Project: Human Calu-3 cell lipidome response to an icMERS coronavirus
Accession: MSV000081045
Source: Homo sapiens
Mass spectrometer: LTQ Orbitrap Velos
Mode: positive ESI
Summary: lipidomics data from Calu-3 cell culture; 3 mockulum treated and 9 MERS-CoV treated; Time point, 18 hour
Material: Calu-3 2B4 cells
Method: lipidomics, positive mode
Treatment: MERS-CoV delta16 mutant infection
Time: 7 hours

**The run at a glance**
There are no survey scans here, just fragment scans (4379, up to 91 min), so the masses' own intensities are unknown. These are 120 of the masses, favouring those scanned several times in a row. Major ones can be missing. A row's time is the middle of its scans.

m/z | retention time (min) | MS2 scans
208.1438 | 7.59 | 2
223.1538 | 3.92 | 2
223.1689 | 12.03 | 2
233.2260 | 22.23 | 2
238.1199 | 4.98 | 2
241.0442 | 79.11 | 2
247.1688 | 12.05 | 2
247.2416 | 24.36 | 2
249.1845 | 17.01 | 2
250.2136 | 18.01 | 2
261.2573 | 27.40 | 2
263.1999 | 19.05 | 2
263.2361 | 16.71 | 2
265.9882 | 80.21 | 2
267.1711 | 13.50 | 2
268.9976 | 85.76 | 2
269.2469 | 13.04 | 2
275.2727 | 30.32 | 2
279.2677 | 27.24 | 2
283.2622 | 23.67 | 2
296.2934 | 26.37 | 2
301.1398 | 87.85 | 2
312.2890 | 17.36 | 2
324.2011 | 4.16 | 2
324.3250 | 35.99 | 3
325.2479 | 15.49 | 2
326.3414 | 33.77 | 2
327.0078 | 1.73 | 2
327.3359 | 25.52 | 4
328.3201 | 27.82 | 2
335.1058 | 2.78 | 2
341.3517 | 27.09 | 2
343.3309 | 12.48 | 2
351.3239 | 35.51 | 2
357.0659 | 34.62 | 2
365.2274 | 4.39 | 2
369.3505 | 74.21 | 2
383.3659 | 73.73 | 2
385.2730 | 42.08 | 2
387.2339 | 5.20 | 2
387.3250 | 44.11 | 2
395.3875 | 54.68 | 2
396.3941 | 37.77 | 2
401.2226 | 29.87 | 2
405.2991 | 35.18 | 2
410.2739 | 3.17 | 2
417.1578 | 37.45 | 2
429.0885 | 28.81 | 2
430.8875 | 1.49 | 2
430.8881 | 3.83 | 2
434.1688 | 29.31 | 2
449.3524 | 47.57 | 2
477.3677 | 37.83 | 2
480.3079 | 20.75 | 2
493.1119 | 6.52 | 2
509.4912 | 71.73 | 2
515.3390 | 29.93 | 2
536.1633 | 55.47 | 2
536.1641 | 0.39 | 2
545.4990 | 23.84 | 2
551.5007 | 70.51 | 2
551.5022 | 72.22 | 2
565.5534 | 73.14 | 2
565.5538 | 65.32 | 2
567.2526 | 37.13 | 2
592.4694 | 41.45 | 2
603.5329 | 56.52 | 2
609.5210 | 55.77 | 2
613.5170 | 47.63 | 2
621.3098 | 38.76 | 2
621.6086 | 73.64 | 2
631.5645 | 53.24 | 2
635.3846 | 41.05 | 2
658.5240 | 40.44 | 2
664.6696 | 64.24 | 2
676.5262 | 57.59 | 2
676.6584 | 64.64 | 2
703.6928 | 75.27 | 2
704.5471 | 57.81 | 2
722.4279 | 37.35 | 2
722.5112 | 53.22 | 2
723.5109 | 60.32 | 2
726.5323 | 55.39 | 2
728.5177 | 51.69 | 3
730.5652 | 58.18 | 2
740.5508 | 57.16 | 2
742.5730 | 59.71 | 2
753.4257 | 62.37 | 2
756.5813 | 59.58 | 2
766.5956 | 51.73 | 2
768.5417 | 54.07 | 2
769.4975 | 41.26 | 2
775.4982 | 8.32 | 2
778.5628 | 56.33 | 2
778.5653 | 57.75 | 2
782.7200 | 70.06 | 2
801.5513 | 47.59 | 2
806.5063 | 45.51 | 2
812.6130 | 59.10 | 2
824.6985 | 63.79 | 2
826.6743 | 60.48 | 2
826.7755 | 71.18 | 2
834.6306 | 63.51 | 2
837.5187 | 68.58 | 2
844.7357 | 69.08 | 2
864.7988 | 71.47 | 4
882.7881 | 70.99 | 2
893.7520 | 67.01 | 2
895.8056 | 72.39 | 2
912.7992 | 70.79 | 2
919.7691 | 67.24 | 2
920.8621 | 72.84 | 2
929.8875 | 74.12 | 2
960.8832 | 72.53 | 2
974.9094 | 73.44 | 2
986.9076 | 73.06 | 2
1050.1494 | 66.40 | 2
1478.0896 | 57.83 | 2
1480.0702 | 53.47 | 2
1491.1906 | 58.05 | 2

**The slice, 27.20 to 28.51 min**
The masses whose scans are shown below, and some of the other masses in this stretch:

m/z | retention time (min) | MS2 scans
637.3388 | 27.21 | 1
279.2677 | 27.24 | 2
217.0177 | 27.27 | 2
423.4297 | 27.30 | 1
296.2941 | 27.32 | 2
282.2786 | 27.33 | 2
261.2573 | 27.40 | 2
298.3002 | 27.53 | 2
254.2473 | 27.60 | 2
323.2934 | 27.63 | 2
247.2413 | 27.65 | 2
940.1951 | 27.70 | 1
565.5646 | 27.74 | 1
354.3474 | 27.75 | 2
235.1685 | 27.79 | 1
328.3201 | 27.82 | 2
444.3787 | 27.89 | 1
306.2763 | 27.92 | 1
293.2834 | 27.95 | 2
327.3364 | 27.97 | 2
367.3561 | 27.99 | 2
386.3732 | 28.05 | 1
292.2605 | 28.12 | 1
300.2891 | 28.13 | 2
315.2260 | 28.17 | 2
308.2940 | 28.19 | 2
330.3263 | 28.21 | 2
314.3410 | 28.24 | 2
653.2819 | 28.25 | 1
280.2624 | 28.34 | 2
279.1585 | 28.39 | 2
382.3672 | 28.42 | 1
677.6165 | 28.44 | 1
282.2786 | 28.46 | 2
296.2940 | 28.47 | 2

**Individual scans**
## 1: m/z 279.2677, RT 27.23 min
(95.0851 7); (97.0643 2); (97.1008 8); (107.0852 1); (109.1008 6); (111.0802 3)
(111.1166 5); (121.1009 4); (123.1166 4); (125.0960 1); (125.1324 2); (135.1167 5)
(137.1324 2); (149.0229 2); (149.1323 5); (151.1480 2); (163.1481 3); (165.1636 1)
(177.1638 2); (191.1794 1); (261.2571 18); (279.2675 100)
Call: A weak lead: FA 19:1, C19H36O2, [M+H-H2O]+.
Fragment ions: 279.2675 = precursor | 261.2571 = C19H33+ (loss of H2O) | 191.1794 = C14H23+ (loss of C5H12O) | 177.1638 = C13H21+ | 165.1636 = C12H21+ | 163.1481 = C12H19+ | 151.1480 = C11H19+ | 149.1323 = C11H17+ | 137.1324 = C10H17+ | 135.1167 = C10H15+ | 125.1324 = C9H17+ | 125.0960 = C8H13O+ | 123.1166 = C9H15+ | 121.1009 = C9H13+ | 111.1166 = C8H15+ | 111.0802 = C7H11O+ | 109.1008 = C8H13+ | 107.0852 = C8H11+ | 97.1008 = C7H13+ | 97.0643 = C6H9O+ | 95.0851 = C7H11+

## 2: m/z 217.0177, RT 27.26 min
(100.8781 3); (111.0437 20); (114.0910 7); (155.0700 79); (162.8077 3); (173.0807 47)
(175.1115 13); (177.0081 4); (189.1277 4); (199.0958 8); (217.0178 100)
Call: Low-mass fragments fit 111.0437 C6H7O2+. No formula scored well. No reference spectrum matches.

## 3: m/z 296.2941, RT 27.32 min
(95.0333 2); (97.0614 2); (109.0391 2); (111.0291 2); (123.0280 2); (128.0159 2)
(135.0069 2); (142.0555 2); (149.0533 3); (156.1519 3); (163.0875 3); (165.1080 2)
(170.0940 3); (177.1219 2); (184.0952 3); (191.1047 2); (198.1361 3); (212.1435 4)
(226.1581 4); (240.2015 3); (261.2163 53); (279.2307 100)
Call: Composition C19H38NO+; not identified further. A better scan would help confirm this. Some main peaks are unassigned, so the spectrum may be mixed.

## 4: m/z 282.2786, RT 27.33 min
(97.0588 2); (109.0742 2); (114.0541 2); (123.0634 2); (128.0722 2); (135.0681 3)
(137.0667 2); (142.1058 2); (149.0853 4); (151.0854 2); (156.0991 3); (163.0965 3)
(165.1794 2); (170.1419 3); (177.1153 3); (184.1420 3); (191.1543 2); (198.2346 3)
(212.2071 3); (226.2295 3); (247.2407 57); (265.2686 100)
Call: Ion formula probably C18H36NO+. Some main peaks are unassigned, so the spectrum may be mixed.

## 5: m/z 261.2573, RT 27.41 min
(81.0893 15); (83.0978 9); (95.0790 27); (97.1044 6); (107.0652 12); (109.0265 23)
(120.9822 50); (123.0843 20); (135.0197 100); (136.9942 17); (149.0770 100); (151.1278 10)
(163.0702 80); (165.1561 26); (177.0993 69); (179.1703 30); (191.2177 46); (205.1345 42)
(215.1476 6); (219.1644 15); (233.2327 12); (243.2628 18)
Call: Composition C19H33+; not identified further. A better scan would help confirm this. Some main peaks are unassigned, so the spectrum may be mixed.

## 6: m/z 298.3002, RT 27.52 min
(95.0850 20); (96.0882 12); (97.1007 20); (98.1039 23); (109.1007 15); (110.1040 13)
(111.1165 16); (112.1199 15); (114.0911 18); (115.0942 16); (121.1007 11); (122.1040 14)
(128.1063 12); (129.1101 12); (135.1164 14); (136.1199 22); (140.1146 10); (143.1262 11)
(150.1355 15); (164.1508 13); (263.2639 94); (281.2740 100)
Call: Losses from the precursor: NH3 to 281.2740, H2O + NH3 to 263.2639. Low-mass fragments fit 97.1007 C7H13+, 95.0850 C7H11+. No formula scored well. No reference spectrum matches.

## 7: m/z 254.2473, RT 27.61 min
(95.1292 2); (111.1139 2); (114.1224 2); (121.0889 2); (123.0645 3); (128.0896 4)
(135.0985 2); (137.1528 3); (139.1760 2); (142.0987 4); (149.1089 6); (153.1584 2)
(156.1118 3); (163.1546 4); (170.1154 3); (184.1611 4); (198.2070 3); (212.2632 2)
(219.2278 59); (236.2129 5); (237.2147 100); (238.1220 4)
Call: Composition C16H32NO+; not identified further. A better scan would help confirm this. Some main peaks are unassigned, so the spectrum may be mixed.

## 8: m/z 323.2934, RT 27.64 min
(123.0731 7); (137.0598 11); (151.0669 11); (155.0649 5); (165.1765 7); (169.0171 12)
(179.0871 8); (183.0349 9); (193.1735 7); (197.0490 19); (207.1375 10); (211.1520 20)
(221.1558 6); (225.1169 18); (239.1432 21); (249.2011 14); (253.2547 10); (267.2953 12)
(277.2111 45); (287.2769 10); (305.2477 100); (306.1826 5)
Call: Ion formula probably C21H39O2+. A better scan would help confirm this. Some main peaks are unassigned, so the spectrum may be mixed.

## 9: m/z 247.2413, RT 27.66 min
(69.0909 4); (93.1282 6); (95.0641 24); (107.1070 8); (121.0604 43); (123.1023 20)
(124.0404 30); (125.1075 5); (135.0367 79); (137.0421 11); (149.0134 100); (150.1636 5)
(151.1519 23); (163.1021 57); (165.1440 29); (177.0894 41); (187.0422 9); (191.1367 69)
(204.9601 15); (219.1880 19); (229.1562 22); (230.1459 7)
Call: Composition C18H31+; not identified further. A better scan would help confirm this. Some main peaks are unassigned, so the spectrum may be mixed.

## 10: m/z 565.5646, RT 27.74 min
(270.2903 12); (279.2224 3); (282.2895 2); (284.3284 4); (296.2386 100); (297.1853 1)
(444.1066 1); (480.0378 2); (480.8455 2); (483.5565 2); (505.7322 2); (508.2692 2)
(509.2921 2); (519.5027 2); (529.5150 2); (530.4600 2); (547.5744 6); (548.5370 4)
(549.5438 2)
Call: Ion formula probably C36H73N2O2+. A better scan would help confirm this.

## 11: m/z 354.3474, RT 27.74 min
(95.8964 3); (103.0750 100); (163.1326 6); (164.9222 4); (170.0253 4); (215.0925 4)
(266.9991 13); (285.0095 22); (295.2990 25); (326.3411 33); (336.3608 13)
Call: Low-mass fragments fit 103.0750 C5H11O2+. No formula scored well. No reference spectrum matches.

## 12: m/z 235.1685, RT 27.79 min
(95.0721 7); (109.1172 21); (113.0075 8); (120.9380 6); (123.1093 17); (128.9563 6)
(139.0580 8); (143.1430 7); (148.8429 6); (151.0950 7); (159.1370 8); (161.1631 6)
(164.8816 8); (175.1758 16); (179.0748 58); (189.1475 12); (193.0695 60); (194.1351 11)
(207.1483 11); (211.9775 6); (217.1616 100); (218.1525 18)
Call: Ion formula probably C15H23O2+.

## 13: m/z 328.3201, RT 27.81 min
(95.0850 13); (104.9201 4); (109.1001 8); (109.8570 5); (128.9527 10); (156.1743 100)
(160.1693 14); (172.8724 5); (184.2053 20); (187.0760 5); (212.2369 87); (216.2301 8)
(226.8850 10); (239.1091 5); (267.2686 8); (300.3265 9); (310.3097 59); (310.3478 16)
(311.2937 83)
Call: Tentatively NAE 18:0, CCCCCCCCCCCCCCCCCC(=O)NCCO or a related isomer (C20H41NO2, [M+H]+).
Fragment ions: 311.2937 = C20H39O2+ (loss of NH3) | 310.3097 = C20H40NO+ (loss of H2O) | 300.3265 = C19H42NO+ (loss of CO) | 267.2686 = C18H35O+ (loss of C2H7NO) | 212.2369 = C14H30N+ | 184.2053 = C12H26N+ | 160.1693 = C9H22NO+ | 156.1743 = C10H22N+ | 109.1001 = C8H13+ | 95.0850 = C7H11+

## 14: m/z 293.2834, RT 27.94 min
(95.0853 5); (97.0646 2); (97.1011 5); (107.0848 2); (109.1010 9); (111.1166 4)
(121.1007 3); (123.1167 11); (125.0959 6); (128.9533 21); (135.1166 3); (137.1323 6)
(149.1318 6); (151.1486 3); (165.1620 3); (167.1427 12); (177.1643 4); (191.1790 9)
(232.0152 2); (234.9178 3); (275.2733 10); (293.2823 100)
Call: Composition C20H37O+; not identified further.
Fragment ions: 293.2823 = precursor | 275.2733 = C20H35+ (loss of H2O) | 191.1790 = C14H23+ | 177.1643 = C13H21+ | 167.1427 = C11H19O+ | 151.1486 = C11H19+ | 149.1318 = C11H17+ | 137.1323 = C10H17+ | 135.1166 = C10H15+ | 125.0959 = C8H13O+ | 123.1167 = C9H15+ | 121.1007 = C9H13+ | 111.1166 = C8H15+ | 109.1010 = C8H13+ | 107.0848 = C8H11+ | 97.1011 = C7H13+ | 97.0646 = C6H9O+ | 95.0853 = C7H11+

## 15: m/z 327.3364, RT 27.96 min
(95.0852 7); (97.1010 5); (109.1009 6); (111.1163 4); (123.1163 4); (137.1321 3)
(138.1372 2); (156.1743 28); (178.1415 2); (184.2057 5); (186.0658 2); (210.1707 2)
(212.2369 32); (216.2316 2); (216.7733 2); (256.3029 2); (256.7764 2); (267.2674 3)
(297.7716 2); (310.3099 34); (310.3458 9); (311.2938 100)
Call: Ion formula probably C20H43N2O+. Some main peaks are unassigned, so the spectrum may be mixed.

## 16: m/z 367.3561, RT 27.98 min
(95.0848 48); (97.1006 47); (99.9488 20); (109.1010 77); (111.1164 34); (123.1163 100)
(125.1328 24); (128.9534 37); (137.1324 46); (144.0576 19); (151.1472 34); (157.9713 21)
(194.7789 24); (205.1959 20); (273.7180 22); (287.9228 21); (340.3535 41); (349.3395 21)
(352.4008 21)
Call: A weak lead: FA 24:1, C24H46O2, [M+H]+.
Fragment ions: 151.1472 = C11H19+ | 137.1324 = C10H17+ | 125.1328 = C9H17+ | 123.1163 = C9H15+ | 111.1164 = C8H15+ | 109.1010 = C8H13+ | 97.1006 = C7H13+ | 95.0848 = C7H11+

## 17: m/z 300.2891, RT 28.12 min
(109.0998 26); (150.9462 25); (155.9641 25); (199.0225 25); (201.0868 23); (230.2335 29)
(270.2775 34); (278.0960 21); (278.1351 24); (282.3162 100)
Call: Composition C18H38NO2+; not identified further.

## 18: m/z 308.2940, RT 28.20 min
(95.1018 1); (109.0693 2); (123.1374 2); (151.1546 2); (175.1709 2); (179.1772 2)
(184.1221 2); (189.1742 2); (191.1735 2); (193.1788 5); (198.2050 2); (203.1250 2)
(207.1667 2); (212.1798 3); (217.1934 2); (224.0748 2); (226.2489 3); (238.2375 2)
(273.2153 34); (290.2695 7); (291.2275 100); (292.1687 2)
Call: Composition C20H38NO+; not identified further. A better scan would help confirm this. Some main peaks are unassigned, so the spectrum may be mixed.

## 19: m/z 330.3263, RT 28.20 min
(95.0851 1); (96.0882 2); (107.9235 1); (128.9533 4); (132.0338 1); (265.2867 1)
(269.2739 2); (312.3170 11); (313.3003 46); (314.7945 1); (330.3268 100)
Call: Losses from the precursor: NH3 to 313.3003, H2O to 312.3170. No formula scored well. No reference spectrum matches.

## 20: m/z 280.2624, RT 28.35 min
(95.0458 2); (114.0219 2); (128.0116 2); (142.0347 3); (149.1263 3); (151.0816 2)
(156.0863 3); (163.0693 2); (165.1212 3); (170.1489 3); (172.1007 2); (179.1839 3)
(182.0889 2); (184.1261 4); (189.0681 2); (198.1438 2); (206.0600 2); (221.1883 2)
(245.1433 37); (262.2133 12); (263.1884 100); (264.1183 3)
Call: Composition C18H34NO+; not identified further. A better scan would help confirm this. Some main peaks are unassigned, so the spectrum may be mixed.

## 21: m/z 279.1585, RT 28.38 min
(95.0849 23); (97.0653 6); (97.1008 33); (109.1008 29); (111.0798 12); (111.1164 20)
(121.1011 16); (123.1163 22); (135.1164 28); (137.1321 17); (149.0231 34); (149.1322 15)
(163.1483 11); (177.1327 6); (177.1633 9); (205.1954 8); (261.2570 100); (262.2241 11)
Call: Ion C16H23O4+, likely [M+H]+ of C16H22O4; structure open.
Possible structures for C16H22O4 [M+H]+ (probability): Dibutyl phthalate, CCCCOC(=O)c1ccccc1C(=O)OCCCC, p=11% | Diisobutyl phthalate, CC(C)COC(=O)c1ccccc1C(=O)OCC(C)C, p=3% | not listed, p=86%
Fragment ions: 177.1633 = C13H21+ | 163.1483 = C12H19+ | 149.1322 = C11H17+ | 149.0231 = C8H5O3+ | 137.1321 = C10H17+ | 135.1164 = C10H15+ | 123.1163 = C9H15+ | 121.1011 = C9H13+ | 111.1164 = C8H15+ | 111.0798 = C7H11O+ | 109.1008 = C8H13+ | 97.1008 = C7H13+ | 97.0653 = C6H9O+ | 95.0849 = C7H11+

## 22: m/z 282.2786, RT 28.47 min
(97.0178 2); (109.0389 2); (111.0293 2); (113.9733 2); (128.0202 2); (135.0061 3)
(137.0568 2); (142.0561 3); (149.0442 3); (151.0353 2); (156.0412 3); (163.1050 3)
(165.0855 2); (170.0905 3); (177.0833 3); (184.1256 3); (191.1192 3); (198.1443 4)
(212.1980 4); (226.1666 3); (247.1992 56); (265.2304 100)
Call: Composition C18H36NO+; not identified further. A better scan would help confirm this. Some main peaks are unassigned, so the spectrum may be mixed.

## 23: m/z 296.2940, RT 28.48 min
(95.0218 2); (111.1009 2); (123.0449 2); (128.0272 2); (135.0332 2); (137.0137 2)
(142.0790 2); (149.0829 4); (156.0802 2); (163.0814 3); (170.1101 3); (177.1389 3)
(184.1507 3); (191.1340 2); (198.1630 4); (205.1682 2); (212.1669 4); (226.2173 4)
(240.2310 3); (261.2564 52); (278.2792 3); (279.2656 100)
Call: Composition C19H38NO+; not identified further. A better scan would help confirm this.

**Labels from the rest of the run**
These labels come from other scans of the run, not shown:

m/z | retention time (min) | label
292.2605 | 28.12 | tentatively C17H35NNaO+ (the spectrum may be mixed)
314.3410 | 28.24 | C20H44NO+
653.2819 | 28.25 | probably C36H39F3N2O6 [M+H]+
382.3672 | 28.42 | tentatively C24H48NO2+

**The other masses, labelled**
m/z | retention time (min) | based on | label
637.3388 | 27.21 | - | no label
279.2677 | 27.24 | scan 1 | tentatively FA 19:1, C19H36O2 [M+H-H2O]+
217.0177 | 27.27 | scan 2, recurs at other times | no label (perhaps background, or a peak's tail)
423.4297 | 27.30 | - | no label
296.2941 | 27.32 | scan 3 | probably C19H38NO+ (the spectrum may be mixed)
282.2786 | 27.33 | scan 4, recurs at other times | tentatively C18H36NO+ (the spectrum may be mixed) (perhaps background, or a peak's tail)
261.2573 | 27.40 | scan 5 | probably C19H33+ (the spectrum may be mixed)
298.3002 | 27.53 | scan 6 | no label
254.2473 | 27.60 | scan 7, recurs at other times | probably C16H32NO+ (the spectrum may be mixed) (perhaps background, or a peak's tail)
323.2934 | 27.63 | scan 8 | tentatively C21H39O2+ (the spectrum may be mixed)
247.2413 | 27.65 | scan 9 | probably C18H31+ (the spectrum may be mixed)
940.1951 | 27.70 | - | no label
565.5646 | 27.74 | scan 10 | tentatively C36H73N2O2+
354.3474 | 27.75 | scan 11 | no label
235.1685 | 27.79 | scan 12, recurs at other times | tentatively C15H23O2+ (perhaps background, or a peak's tail)
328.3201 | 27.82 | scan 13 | tentatively NAE 18:0 or an isomer, C20H41NO2 [M+H]+
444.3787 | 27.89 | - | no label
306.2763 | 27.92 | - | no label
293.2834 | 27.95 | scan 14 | C20H37O+
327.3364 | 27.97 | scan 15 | tentatively C20H43N2O+ (the spectrum may be mixed)
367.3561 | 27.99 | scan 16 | tentatively FA 24:1, C24H46O2 [M+H]+
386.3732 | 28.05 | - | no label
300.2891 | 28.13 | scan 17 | probably C18H38NO2+
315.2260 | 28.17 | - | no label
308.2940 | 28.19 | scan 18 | probably C20H38NO+ (the spectrum may be mixed)
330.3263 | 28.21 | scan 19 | no label
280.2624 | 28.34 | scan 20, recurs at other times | probably C18H34NO+ (the spectrum may be mixed) (perhaps background, or a peak's tail)
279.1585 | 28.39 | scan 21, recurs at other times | probably C16H22O4 [M+H]+ (perhaps background, or a peak's tail)
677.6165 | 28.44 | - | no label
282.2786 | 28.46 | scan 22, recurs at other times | probably C18H36NO+ (the spectrum may be mixed) (perhaps background, or a peak's tail)
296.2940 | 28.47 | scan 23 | probably C19H38NO+